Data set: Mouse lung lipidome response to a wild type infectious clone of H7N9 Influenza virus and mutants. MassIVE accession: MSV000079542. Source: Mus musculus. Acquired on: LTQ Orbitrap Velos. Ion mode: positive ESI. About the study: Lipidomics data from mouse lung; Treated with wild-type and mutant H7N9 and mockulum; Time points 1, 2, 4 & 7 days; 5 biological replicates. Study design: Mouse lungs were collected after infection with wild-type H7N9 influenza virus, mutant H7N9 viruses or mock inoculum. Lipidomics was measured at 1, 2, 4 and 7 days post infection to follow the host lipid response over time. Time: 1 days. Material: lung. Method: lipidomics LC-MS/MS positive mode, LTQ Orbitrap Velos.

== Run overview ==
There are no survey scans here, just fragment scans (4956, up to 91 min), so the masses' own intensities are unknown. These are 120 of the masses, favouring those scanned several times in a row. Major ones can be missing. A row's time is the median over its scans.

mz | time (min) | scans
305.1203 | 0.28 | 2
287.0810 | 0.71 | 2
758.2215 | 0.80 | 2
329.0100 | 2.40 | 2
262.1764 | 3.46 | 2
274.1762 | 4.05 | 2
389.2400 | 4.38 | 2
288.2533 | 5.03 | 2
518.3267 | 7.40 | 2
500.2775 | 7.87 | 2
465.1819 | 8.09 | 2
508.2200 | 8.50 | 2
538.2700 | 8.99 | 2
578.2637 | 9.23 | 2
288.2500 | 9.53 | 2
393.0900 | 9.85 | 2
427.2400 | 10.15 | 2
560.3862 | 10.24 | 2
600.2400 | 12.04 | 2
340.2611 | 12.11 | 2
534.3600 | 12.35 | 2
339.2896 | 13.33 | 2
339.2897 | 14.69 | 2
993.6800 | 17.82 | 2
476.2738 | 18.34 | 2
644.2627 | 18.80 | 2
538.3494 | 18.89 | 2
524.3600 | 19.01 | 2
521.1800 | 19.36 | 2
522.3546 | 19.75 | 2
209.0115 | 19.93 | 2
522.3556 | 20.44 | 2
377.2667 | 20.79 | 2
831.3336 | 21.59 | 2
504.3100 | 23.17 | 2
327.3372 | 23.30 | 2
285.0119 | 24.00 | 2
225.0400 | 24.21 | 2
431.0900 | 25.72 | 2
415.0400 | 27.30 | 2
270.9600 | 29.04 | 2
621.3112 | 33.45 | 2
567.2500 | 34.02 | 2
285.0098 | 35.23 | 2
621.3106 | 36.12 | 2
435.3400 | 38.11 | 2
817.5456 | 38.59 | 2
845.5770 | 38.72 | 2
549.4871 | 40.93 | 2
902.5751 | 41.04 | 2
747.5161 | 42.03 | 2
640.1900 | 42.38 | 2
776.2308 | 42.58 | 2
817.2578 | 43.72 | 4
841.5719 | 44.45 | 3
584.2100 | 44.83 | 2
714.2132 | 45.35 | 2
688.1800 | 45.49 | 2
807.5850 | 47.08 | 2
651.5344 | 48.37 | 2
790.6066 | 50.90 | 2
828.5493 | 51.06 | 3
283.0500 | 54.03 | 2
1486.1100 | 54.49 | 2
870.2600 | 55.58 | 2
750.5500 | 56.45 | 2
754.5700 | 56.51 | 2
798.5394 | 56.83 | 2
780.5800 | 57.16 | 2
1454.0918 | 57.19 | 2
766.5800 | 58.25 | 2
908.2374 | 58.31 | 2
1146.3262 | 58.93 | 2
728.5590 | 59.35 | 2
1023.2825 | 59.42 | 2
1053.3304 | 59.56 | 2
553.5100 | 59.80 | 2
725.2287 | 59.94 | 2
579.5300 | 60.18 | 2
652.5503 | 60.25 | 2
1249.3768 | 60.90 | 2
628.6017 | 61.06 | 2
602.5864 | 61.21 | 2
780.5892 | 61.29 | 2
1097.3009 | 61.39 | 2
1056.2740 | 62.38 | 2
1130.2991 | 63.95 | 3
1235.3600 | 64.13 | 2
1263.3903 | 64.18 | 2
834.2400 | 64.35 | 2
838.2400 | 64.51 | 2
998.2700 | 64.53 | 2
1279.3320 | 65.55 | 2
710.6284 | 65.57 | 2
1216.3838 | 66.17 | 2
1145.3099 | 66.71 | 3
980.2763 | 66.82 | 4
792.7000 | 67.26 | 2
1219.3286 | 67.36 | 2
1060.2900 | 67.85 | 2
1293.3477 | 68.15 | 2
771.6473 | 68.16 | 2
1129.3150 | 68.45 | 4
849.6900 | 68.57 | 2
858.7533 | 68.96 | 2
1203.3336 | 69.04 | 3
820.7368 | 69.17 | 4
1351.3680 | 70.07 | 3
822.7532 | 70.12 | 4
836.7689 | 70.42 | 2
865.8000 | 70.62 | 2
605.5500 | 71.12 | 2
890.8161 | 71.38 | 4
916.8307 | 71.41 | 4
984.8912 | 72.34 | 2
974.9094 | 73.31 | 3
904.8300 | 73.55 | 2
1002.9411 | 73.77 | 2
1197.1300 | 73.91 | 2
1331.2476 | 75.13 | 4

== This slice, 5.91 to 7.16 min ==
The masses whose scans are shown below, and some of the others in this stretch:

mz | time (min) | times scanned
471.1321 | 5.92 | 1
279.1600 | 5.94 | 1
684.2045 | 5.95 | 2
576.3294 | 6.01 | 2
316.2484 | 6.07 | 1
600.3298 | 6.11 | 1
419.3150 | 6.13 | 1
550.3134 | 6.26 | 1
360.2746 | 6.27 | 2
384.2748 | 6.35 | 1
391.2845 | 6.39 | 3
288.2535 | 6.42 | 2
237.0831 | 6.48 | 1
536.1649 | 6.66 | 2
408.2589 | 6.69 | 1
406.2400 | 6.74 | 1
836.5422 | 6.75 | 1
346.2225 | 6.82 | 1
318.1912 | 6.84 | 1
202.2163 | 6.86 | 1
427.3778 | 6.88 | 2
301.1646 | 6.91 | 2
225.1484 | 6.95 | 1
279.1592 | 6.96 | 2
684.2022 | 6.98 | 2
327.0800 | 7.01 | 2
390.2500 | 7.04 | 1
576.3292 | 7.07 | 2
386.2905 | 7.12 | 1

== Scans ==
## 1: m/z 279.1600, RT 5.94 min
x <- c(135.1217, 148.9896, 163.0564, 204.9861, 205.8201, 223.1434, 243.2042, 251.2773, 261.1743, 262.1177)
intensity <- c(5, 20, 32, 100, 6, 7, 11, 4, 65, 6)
Best ion formula, uncertain: C16H23O4+. A better scan would help confirm this. Some main peaks are unassigned, so the spectrum may be mixed.

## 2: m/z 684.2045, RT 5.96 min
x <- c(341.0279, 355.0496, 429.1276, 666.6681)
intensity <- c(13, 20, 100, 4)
Likely siloxane background ion. A better scan would help confirm this. Estimated probability 0.93.

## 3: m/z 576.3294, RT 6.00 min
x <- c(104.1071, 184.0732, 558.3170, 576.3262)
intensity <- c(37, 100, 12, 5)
Ion C28H51NO9P+, likely [M+H]+ of C28H50NO9P; structure open. Estimated probability 0.95.
Peaks:
- m/z 576.3262 C28H51NO9P+ precursor
- m/z 558.3170 C28H49NO8P+
- m/z 184.0732 C5H15NO4P+
- m/z 104.1071 C5H14NO+

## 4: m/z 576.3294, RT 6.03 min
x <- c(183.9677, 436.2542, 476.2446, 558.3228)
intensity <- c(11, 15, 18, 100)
The ion is C28H51NO9P+. A better scan would help confirm this.

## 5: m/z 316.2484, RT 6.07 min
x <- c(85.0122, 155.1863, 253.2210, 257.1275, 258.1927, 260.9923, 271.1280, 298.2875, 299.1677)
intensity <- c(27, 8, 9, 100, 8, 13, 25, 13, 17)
Best ion formula, uncertain: C17H34NO4+. A better scan would help confirm this. Some main peaks are unassigned, so the spectrum may be mixed.

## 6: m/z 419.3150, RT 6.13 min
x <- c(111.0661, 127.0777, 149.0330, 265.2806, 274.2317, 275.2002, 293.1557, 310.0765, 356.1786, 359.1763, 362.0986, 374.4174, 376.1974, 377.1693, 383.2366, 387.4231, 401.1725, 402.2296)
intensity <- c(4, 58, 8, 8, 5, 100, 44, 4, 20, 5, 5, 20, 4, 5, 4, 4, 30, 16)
Best ion formula, uncertain: C26H43O4+. Some main peaks are unassigned, so the spectrum may be mixed.

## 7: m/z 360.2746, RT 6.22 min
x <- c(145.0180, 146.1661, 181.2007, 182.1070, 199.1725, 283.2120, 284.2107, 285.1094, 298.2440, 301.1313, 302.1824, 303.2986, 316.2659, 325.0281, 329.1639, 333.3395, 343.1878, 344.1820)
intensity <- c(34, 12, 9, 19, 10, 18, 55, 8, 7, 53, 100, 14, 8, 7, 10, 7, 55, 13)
The ion is C19H38NO5+. A better scan would help confirm this. Some main peaks are unassigned, so the spectrum may be mixed.

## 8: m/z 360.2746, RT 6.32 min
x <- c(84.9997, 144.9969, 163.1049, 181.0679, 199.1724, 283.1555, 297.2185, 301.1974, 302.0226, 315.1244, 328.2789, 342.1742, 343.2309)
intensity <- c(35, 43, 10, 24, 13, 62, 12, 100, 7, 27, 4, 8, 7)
The ion is C19H38NO5+. A better scan would help confirm this. Some main peaks are unassigned, so the spectrum may be mixed.

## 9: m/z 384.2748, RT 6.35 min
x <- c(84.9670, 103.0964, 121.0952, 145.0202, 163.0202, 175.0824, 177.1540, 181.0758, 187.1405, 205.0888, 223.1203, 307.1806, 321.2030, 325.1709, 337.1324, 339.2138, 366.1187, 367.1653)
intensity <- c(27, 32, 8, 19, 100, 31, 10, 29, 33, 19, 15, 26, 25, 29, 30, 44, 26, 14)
Best ion formula, uncertain: C21H38NO5+. A better scan would help confirm this.

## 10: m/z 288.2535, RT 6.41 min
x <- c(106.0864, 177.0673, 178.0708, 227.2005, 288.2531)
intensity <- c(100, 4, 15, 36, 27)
Likely Lauryl diethanolamide, CCCCCCCCCCCC(=O)N(CCO)CCO or a close isomer (C16H33NO3, [M+H]+). Estimated probability 0.83. Class: Fatty Acyls.
Peaks:
- m/z 288.2531 C16H34NO3+ precursor
- m/z 227.2005 C14H27O2+
- m/z 106.0864 C4H12NO2+
Structure candidates for C16H33NO3 [M+H]+, most likely first:
- Lauryl diethanolamide, CCCCCCCCCCCC(=O)N(CCO)CCO (0.43)
- something else (0.57)

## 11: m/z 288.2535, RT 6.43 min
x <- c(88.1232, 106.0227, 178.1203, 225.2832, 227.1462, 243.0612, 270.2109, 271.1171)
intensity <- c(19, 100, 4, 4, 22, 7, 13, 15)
The ion is C16H34NO3+. A better scan would help confirm this. Some main peaks are unassigned, so the spectrum may be mixed.

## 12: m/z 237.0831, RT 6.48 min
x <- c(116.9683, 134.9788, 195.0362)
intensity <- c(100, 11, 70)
Likely inorganic or metal-containing ion. Estimated probability 0.93.

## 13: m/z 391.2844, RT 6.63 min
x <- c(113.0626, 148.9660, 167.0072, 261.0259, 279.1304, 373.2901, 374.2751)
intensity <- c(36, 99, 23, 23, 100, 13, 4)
Best ion formula, uncertain: C24H39O4+. A better scan would help confirm this. Some main peaks are unassigned, so the spectrum may be mixed.

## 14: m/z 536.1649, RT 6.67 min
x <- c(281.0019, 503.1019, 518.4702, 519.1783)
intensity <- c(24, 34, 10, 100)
Likely siloxane background ion. A better scan would help confirm this. Estimated probability 0.93.

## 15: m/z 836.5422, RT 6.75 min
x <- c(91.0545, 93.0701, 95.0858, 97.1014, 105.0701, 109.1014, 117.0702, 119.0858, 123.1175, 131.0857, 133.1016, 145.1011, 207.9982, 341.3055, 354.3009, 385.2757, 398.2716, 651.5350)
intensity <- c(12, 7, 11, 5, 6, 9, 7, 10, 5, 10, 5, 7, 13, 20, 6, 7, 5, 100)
phosphatidylserine; PS 40:6; C46H78NO10P; [M+H]+.
Peaks:
- m/z 385.2757 C25H37O3+
- m/z 354.3009 C21H40NO3+
- m/z 341.3055 C21H41O3+
- m/z 145.1011 C11H13+
- m/z 133.1016 C10H13+
- m/z 131.0857 C10H11+
- m/z 123.1175 C9H15+
- m/z 119.0858 C9H11+
- m/z 117.0702 C9H9+
- m/z 109.1014 C8H13+
- m/z 105.0701 C8H9+
- m/z 97.1014 C7H13+
- m/z 95.0858 C7H11+
- m/z 93.0701 C7H9+
- m/z 91.0545 C7H7+

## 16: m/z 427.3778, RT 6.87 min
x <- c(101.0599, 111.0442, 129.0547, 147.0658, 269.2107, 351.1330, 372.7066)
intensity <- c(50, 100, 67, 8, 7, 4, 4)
Ion C26H51O4+, likely [M+H]+ of C26H50O4; structure open. Estimated probability 0.99.
Peaks:
- m/z 269.2107 C16H29O3+
- m/z 147.0658 C6H11O4+
- m/z 129.0547 C6H9O3+
- m/z 111.0442 C6H7O2+
- m/z 101.0599 C5H9O2+
Structure candidates for C26H50O4 [M+H]+, most likely first:
- bis(8-methylnonyl) hexanedioate, CC(C)CCCCCCCOC(=O)CCCCC(=O)OCCCCCCCC(C)C (0.21)
- didecyl hexanedioate, CCCCCCCCCCOC(=O)CCCCC(=O)OCCCCCCCCCC (0.08)
- bis(5-methyl-2-propan-2-ylhexyl) hexanedioate, CC(C)CCC(COC(=O)CCCCC(=O)OCC(CCC(C)C)C(C)C)C(C)C (0.03)
- something else (0.68)

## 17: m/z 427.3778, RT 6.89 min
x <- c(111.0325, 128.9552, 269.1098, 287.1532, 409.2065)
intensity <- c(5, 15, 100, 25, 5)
The ion is C26H51O4+. A better scan would help confirm this. Some main peaks are unassigned, so the spectrum may be mixed.

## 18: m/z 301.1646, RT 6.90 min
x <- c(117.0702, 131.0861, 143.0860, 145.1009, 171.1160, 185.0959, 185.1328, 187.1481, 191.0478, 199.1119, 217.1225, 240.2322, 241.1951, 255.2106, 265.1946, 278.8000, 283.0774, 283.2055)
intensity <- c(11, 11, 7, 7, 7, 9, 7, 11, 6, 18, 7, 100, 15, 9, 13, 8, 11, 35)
Best ion formula, uncertain: C15H25O6+. The call may need more than this one scan.

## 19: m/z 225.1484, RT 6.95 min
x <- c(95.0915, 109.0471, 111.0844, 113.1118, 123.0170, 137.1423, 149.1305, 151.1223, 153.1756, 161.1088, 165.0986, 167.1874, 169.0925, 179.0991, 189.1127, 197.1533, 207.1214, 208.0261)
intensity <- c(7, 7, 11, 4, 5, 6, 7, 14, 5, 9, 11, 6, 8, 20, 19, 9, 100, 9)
Best ion formula, uncertain: C13H21O3+. The call may need more than this one scan. Some main peaks are unassigned, so the spectrum may be mixed.

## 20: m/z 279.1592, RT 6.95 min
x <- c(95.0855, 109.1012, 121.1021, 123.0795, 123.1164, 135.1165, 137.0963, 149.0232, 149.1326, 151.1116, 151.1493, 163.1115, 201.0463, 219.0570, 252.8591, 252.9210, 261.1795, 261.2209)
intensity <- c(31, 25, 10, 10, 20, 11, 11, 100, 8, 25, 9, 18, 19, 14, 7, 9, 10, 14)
Ion C16H23O4+, likely [M+H]+ of C16H22O4; structure open. Estimated probability 0.88.
Peaks:
- m/z 163.1115 C11H15O+
- m/z 151.1116 C10H15O+
- m/z 149.1326 C11H17+
- m/z 149.0232 C8H5O3+
- m/z 137.0963 C9H13O+
- m/z 135.1165 C10H15+
- m/z 123.1164 C9H15+
- m/z 121.1021 C9H13+
- m/z 109.1012 C8H13+
- m/z 95.0855 C7H11+

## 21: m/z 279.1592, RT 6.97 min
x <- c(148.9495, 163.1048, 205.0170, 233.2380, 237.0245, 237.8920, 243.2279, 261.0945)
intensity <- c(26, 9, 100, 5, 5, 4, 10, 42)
The ion is C16H23O4+. A better scan would help confirm this. Some main peaks are unassigned, so the spectrum may be mixed.

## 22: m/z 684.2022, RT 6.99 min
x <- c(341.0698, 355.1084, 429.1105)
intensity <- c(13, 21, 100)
Likely siloxane background ion. A better scan would help confirm this. Estimated probability 0.93.

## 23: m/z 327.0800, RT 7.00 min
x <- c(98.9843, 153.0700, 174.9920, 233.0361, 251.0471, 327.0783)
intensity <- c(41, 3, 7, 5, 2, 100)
Best ion formula, uncertain: C11H16N2NaO8+. The call may need more than this one scan. Estimated probability 0.57.
Structure candidates for C11H16N2O8 [M+Na]+, most likely first:
- spaglumic acid, CC(=O)NC(CC(=O)O)C(=O)NC(CCC(=O)O)C(=O)O (0.08)
- CC(=O)NC(CC(=O)NC(CCC(=O)O)C(=O)O)C(=O)O (0.05)
- something else (0.87)

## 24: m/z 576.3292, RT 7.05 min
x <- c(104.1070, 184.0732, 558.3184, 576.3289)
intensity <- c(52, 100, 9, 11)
Ion C28H51NO9P+, likely [M+H]+ of C28H50NO9P; structure open. Estimated probability 0.94. Class: Glycerophospholipids.
Peaks:
- m/z 576.3289 C28H51NO9P+ precursor
- m/z 558.3184 C28H49NO8P+
- m/z 184.0732 C5H15NO4P+
- m/z 104.1070 C5H14NO+

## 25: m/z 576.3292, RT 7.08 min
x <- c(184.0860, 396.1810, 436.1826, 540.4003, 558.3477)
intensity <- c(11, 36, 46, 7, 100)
The ion is C28H51NO9P+. A better scan would help confirm this. Some main peaks are unassigned, so the spectrum may be mixed.

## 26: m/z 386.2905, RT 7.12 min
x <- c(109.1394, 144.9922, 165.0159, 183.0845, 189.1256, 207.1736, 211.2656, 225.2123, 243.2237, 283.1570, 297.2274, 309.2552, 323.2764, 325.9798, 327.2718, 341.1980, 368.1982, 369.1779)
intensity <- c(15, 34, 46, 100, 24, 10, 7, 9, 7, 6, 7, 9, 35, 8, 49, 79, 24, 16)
Best ion formula, uncertain: C21H40NO5+. A better scan would help confirm this. Some main peaks are unassigned, so the spectrum may be mixed.

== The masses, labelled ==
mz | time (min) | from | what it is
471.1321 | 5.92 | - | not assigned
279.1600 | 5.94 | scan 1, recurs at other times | tentatively C16H23O4+ (the spectrum may be mixed) (perhaps background, or a peak's tail)
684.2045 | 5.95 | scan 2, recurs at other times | probably a siloxane background ion (perhaps background, or a peak's tail)
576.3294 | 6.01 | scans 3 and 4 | probably C28H50NO9P [M+H]+
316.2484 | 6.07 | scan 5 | tentatively C17H34NO4+ (the spectrum may be mixed)
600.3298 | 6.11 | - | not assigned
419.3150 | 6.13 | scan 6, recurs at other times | tentatively C26H43O4+ (the spectrum may be mixed) (perhaps background, or a peak's tail)
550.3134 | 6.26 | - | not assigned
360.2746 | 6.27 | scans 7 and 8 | probably C19H38NO5+ (the spectrum may be mixed)
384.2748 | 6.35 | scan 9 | tentatively C21H38NO5+
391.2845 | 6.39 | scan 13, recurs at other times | tentatively C24H39O4+ (the spectrum may be mixed) (perhaps background, or a peak's tail)
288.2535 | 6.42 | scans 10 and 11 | likely Lauryl diethanolamide or an isomer, C16H33NO3 [M+H]+, usually a lab contaminant
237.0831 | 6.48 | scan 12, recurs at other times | probably an inorganic or metal-containing ion (perhaps background, or a peak's tail)
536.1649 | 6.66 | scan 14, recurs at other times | probably a siloxane background ion (perhaps background, or a peak's tail)
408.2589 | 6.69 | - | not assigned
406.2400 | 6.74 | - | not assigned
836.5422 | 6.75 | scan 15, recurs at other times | PS 40:6, C46H78NO10P [M+H]+ (perhaps background, or a peak's tail)
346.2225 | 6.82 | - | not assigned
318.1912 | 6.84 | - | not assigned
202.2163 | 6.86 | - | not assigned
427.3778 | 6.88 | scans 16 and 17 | probably C26H50O4 [M+H]+
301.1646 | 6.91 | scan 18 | tentatively C15H25O6+
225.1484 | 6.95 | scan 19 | tentatively C13H21O3+ (the spectrum may be mixed)
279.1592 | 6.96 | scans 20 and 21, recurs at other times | probably C16H22O4 [M+H]+ (perhaps background, or a peak's tail)
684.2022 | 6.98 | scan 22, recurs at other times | probably a siloxane background ion (perhaps background, or a peak's tail)
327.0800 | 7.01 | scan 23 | tentatively C11H16N2NaO8+
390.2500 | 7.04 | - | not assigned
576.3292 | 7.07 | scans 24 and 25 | probably C28H50NO9P [M+H]+
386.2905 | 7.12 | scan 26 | tentatively C21H40NO5+ (the spectrum may be mixed)